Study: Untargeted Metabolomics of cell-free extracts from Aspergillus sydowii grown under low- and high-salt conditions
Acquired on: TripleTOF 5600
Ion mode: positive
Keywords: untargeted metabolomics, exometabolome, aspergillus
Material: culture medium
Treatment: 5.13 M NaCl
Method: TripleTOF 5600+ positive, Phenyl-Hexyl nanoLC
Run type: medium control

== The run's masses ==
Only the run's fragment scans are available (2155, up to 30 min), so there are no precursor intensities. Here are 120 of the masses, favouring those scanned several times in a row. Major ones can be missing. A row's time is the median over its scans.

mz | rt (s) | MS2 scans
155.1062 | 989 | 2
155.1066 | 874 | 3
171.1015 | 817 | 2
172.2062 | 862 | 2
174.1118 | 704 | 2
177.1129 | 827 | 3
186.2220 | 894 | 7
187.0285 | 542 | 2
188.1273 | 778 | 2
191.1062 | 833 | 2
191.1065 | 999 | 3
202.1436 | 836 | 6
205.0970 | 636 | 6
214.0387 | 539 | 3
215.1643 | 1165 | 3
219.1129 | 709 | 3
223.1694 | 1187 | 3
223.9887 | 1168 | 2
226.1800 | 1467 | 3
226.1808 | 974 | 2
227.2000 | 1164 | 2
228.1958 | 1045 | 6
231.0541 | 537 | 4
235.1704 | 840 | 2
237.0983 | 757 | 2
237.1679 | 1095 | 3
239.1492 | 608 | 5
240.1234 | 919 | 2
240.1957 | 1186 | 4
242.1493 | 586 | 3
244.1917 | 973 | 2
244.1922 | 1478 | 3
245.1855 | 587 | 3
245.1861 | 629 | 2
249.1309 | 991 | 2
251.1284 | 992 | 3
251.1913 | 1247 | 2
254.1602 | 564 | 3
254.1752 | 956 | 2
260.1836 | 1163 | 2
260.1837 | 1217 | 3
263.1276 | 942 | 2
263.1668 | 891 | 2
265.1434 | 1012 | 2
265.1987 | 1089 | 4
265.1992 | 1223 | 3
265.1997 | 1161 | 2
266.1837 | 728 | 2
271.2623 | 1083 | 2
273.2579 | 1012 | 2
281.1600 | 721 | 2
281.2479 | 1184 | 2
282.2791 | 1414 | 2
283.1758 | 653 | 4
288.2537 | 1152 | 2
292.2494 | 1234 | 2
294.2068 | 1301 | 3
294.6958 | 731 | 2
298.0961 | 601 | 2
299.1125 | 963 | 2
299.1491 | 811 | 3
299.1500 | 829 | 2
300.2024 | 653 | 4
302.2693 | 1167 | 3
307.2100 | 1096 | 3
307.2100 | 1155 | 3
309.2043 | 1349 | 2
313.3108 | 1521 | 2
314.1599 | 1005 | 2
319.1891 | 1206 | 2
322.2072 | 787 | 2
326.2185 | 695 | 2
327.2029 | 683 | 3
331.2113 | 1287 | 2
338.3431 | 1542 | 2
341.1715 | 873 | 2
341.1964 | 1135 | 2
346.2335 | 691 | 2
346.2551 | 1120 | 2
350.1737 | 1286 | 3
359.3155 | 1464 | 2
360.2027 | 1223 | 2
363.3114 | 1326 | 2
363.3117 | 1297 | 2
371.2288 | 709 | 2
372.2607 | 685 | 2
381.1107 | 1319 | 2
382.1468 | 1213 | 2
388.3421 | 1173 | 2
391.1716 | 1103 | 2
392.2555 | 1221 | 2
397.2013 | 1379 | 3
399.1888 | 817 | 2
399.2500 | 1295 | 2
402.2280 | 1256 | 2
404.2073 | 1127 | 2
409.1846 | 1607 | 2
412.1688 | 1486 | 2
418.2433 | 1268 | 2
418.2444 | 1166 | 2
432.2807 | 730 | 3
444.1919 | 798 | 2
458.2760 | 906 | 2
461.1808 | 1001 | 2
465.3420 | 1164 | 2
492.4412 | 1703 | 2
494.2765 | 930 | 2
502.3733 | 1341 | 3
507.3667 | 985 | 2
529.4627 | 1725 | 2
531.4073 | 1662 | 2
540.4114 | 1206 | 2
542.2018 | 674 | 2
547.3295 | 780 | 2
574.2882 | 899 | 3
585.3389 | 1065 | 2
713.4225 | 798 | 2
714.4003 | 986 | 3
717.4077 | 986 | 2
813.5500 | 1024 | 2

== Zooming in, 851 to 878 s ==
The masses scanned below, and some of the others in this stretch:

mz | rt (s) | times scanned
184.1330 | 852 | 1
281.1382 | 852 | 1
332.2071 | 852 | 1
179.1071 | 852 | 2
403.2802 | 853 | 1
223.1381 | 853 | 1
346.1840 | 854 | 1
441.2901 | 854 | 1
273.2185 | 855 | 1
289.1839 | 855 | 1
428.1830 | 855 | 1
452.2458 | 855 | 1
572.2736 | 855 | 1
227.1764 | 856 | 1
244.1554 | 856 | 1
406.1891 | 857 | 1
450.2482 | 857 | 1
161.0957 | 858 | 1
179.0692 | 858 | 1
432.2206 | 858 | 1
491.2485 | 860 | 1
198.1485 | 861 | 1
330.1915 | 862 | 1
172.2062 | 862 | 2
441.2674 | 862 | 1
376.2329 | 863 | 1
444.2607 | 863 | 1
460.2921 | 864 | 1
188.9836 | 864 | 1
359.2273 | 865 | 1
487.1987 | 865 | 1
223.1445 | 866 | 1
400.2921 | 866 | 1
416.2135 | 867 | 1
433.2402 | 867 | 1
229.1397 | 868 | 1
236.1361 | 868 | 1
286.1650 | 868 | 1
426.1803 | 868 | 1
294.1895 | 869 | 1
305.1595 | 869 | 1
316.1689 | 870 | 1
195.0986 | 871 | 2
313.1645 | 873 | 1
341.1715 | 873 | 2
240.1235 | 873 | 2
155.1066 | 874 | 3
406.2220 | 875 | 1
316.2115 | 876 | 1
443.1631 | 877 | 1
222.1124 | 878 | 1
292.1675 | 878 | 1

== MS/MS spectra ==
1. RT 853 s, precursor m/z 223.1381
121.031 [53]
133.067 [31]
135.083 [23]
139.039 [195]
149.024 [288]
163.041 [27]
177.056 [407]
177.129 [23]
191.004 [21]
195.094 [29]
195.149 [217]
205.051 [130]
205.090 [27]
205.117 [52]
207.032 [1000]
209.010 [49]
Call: Likely siloxane background ion.

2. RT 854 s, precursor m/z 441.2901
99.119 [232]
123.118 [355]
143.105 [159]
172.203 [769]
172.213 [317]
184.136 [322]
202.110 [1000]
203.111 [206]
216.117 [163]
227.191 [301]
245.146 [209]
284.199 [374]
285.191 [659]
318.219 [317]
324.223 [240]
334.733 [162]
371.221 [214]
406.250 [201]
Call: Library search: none. Formula: undetermined. Fragments with one fitting formula: 123.118 C9H15+.

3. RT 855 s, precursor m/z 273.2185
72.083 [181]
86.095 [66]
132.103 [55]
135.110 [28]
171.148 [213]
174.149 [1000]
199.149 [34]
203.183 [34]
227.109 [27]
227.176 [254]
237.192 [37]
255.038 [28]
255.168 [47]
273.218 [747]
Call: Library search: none. Ranked ion formulas (unconfirmed): C14H29N2O3+, score 0.22.

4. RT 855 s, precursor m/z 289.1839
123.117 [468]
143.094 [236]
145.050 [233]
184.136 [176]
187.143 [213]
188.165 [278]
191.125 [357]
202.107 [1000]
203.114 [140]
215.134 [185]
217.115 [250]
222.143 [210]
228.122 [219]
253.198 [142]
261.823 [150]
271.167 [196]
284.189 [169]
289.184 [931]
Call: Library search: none. Formula: undetermined. Fragments with one fitting formula: 123.117 C9H15+.

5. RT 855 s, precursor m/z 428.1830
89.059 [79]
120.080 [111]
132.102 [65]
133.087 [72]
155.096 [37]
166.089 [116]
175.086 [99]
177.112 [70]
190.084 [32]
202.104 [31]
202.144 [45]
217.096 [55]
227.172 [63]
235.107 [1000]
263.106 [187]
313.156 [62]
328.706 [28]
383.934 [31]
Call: [M+H]+ of C22H25N3O6; probably Asp-Phe-Phe, NC(CC(=O)O)C(=O)NC(Cc1ccccc1)C(=O)NC(Cc1ccccc1)C(=O)O or a near isomer. Likely class: Polypeptides.
Assigned peaks:
120.080 = C8H10N+
132.102 = C6H14NO2+
175.086 = C10H11N2O+
202.144 = C10H20NO3+
217.096 = C12H13N2O2+
235.107 = C12H15N2O3+ (C10H11NO3 lost)
313.156 = C18H21N2O3+ (C4H5NO3 lost)

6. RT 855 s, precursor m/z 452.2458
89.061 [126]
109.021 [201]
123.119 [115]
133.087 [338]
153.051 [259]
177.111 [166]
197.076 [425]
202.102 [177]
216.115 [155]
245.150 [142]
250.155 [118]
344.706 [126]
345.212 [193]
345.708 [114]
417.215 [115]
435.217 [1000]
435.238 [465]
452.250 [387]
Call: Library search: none. Formula: undetermined. Fragments with one fitting formula: 89.061 C4H9O2+.

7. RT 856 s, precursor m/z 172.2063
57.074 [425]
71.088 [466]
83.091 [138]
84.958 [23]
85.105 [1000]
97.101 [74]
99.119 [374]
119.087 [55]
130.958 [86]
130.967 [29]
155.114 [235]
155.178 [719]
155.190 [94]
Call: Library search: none. Formula: undetermined.

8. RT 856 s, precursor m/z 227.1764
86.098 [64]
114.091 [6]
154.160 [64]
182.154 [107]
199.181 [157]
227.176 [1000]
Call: C12H23N2O2+; most likely C12H22N2O2 as [M+H]+. No structure assigned.
Candidates for C12H22N2O2 [M+H]+, with the chance of each:
0.28 Cyclo(L-leucyl-leucyl), CC(C)CC1NC(=O)C(CC(C)C)NC1=O
0.14 Cyclo-(Leu-Ile), CCC(C)C1N=C(O)C(CC(C)C)N=C1O
0.07 cyclo(L-isoleucyl-isoleucyl), CCC(C)C1NC(=O)C(C(C)CC)NC1=O
0.51 not listed
Assigned peaks:
86.098 = C5H12N+ (C7H11NO2 lost)
154.160 = C10H20N+ (C2H3NO2 lost)
182.154 = C11H20NO+ (CH3NO lost)
199.181 = C11H23N2O+ (CO lost)
227.176 = precursor

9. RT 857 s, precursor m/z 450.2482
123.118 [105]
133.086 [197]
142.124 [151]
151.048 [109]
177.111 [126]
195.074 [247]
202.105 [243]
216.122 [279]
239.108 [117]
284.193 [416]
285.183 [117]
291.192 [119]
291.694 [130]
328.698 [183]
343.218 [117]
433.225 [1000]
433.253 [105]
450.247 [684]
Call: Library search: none. Formula: undetermined. Precursor loses NH3 to 433.225. Fragments with one fitting formula: 142.124 C8H16NO+, 123.118 C9H15+.

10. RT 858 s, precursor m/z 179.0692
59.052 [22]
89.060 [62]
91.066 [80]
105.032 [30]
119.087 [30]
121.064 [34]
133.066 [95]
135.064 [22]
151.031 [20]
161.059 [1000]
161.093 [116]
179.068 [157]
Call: Best ion formula, uncertain: C10H11O3+. A better scan would help confirm this.

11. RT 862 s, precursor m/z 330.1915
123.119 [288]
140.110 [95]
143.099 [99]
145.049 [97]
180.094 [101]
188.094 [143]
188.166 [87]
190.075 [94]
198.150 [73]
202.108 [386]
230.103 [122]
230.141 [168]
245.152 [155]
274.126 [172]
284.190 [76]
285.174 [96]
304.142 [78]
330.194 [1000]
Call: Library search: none. Formula: undetermined. Precursor loses C5H8O4 to 198.150.

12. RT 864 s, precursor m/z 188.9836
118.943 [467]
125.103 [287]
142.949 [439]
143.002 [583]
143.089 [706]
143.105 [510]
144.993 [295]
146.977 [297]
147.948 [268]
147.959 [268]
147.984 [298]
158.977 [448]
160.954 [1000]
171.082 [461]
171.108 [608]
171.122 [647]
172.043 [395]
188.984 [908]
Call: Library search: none. Formula: undetermined. Precursor loses C2H4 to 160.954.

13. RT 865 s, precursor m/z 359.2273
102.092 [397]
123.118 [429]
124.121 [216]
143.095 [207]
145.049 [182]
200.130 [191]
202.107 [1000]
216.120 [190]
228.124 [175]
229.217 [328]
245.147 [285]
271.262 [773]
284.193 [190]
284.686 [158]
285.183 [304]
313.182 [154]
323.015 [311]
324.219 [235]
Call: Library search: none. Formula: undetermined. Fragments with one fitting formula: 123.118 C9H15+.

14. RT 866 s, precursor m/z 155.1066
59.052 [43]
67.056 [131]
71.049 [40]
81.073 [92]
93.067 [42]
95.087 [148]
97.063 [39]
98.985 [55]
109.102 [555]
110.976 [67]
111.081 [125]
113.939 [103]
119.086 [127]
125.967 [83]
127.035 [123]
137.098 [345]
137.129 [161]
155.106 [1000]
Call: C9H15O2+; most likely C9H14O2 as [M+H]+. No structure assigned.
Assigned peaks:
71.049 = C4H7O+ (C5H8O lost)
95.087 = C7H11+ (C2H4O2 lost)
109.102 = C8H13+ (CH2O2 lost)
111.081 = C7H11O+ (C2H4O lost)
119.086 = C9H11+ (2 H2O lost)
137.098 = C9H13O+ (H2O lost)
155.106 = precursor

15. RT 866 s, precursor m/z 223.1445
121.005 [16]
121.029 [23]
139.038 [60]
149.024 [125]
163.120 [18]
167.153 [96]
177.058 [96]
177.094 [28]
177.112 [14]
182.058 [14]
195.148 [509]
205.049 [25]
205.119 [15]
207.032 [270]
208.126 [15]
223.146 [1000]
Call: Likely siloxane background ion. A better scan would help confirm this.

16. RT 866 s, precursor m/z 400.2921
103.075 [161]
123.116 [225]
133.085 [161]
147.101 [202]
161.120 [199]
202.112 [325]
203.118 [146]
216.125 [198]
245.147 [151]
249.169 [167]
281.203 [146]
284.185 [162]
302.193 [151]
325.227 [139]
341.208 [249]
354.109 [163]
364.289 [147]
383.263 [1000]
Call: Best ion formula, uncertain: C18H42NO8+. The call may need more than this one scan.

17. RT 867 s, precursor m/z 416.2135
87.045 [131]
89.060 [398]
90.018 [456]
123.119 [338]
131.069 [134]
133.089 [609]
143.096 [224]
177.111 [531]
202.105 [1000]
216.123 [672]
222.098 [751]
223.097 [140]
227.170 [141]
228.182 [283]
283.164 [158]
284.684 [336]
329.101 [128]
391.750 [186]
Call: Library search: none. Formula: undetermined. Fragments with one fitting formula: 89.060 C4H9O2+, 87.045 C4H7O2+.

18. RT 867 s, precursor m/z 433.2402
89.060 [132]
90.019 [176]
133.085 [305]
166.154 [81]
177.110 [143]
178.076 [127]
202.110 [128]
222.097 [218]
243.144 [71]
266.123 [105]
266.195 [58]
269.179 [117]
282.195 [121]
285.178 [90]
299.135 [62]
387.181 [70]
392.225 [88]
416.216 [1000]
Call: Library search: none. Formula: undetermined. Precursor loses NH3 to 416.216. Fragments with one fitting formula: 89.060 C4H9O2+.

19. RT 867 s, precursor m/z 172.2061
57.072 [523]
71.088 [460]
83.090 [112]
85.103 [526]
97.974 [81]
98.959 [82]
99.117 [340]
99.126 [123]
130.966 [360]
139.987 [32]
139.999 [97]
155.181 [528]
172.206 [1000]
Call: Best ion formula, uncertain: C11H26N+. A better scan would help confirm this.

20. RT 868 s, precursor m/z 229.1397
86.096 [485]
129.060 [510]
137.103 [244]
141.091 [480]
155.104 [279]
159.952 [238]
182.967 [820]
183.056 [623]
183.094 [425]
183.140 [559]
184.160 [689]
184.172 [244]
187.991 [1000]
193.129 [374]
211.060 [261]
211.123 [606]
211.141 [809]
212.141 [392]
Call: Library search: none. Formula: undetermined.

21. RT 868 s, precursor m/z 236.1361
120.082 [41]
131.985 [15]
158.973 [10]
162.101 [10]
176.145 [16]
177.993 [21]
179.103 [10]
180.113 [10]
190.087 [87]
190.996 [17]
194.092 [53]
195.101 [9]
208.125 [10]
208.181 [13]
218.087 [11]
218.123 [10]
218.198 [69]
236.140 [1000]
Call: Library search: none. Formula: undetermined.

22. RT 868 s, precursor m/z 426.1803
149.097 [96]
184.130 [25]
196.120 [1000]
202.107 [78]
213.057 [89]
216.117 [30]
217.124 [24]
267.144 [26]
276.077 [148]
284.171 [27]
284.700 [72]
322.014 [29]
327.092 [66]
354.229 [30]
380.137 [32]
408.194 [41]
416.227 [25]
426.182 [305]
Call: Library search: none. Formula: undetermined. Fragments with one fitting formula: 149.097 C10H13O+.

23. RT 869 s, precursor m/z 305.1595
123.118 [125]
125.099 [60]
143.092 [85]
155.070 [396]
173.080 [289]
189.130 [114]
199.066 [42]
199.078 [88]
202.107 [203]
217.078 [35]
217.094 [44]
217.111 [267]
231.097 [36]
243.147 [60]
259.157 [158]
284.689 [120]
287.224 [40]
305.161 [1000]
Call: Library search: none. Formula: undetermined. Precursor loses CH2O2 to 259.157. Fragments with one fitting formula: 143.092 C5H11N4O+, 123.118 C9H15+.

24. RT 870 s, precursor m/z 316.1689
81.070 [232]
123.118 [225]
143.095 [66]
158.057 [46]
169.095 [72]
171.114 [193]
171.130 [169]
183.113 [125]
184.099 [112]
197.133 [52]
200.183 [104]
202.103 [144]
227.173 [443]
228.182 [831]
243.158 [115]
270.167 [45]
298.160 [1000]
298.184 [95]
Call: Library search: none. Formula: undetermined. Precursor loses H2O to 298.160. Fragments with one fitting formula: 123.118 C9H15+, 81.070 C6H9+.

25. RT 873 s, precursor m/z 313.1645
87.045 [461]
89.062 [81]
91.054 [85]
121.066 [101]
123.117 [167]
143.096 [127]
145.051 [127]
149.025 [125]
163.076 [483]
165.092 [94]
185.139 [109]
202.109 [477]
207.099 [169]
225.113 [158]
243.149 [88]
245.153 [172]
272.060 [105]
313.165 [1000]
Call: Best ion formula, uncertain: C16H25O6+.

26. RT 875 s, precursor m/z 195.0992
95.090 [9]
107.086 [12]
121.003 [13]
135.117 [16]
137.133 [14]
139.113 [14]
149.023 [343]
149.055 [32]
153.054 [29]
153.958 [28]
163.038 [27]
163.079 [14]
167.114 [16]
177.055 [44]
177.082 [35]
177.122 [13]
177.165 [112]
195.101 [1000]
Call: Ion formula C9H16NaO3+; adduct and structure open. Another ion of the same compound would help confirm this.

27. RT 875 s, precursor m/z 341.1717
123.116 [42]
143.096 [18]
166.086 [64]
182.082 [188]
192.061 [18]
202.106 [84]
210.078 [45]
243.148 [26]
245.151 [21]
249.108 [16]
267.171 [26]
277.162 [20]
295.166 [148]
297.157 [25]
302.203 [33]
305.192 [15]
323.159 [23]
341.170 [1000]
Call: Ion formula C16H25N2O6+; adduct and structure open. A better scan would help confirm this.
Assigned peaks:
166.086 = C9H12NO2+ (C7H13NO4 lost)
182.082 = C9H12NO3+ (C7H13NO3 lost)
210.078 = C10H12NO4+ (C6H13NO2 lost)
245.151 = C11H21N2O4+ (C5H4O2 lost)
249.108 = C9H17N2O6+ (C7H8 lost)
267.171 = C14H23N2O3+ (C2H2O3 lost)
295.166 = C15H23N2O4+ (CH2O2 lost)
297.157 = C15H23NO5+•
341.170 = precursor

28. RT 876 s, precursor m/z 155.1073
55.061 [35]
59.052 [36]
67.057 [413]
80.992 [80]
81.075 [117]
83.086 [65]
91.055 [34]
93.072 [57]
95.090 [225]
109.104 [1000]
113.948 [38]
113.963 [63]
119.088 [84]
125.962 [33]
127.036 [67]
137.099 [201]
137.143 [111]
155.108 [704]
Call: Ion formula C9H15O2+; adduct and structure open. A better scan would help confirm this.

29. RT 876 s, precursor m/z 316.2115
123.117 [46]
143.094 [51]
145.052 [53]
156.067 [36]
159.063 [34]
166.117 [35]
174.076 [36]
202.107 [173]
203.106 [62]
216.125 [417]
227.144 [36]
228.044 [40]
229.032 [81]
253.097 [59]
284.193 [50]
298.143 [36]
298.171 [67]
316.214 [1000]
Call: Best ion formula, uncertain: C16H30NO5+. The call may need more than this one scan.
Candidates for C16H29NO5 [M+H]+, with the chance of each:
0.44 COC(=O)CCC(=O)OCCN1C(C)(C)CC(O)CC1(C)C
0.56 not listed
Assigned peaks:
123.117 = C9H15+ (C7H15NO5 lost)
145.052 = C9H7NO+•
156.067 = C7H10NO3+ (C9H20O2 lost)
174.076 = C7H12NO4+ (C9H18O lost)
202.107 = C9H16NO4+ (C7H14O lost)
203.106 = C13H15O2+
216.125 = C10H18NO4+ (C6H12O lost)
227.144 = C16H19O+
316.214 = precursor

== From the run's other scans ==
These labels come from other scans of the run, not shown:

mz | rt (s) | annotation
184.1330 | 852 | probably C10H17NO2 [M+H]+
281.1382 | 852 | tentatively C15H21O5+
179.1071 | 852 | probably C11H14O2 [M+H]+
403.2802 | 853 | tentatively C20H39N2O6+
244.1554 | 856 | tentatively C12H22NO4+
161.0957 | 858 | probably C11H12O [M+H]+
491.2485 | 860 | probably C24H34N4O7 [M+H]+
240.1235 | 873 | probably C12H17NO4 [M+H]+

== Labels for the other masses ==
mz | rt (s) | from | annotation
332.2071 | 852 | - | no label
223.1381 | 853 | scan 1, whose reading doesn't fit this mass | no label
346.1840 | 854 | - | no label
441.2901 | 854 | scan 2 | no label
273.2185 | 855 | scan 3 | no label
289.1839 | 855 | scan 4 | no label
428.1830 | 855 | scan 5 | likely Asp-Phe-Phe or an isomer, C22H25N3O6 [M+H]+
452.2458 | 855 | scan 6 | no label
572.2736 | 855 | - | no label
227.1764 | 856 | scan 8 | probably C12H22N2O2 [M+H]+
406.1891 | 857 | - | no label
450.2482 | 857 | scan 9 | no label
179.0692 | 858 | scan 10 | tentatively C10H11O3+
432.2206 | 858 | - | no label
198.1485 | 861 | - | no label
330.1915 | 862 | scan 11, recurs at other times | no label (perhaps background, or a peak's tail)
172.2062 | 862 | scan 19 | tentatively C11H26N+
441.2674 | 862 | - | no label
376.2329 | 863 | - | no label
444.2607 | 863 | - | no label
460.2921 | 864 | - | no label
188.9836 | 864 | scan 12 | no label
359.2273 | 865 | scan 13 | no label
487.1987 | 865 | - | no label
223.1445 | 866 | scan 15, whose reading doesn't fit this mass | no label
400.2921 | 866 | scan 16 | tentatively C18H42NO8+
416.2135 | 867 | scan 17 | no label
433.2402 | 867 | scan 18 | no label
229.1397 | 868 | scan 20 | no label
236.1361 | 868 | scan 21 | no label
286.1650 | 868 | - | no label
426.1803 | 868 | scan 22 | no label
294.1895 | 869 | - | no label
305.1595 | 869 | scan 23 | no label
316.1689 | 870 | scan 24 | no label
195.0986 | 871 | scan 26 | probably C9H16NaO3+
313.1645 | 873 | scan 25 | tentatively C16H25O6+
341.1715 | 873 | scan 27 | probably C16H25N2O6+
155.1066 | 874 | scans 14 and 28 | probably C9H14O2 [M+H]+
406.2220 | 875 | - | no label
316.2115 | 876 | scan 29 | tentatively C16H30NO5+
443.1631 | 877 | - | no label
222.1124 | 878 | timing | probably [M+H-H2O]+ of the molecule that gives 240.1235 (C12H17NO4)
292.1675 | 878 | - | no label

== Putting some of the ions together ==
- At 873 s, 2 masses probably come from one molecule, C12H17NO4: 240.1235 [M+H]+ and 222.1124 [M+H-H2O]+.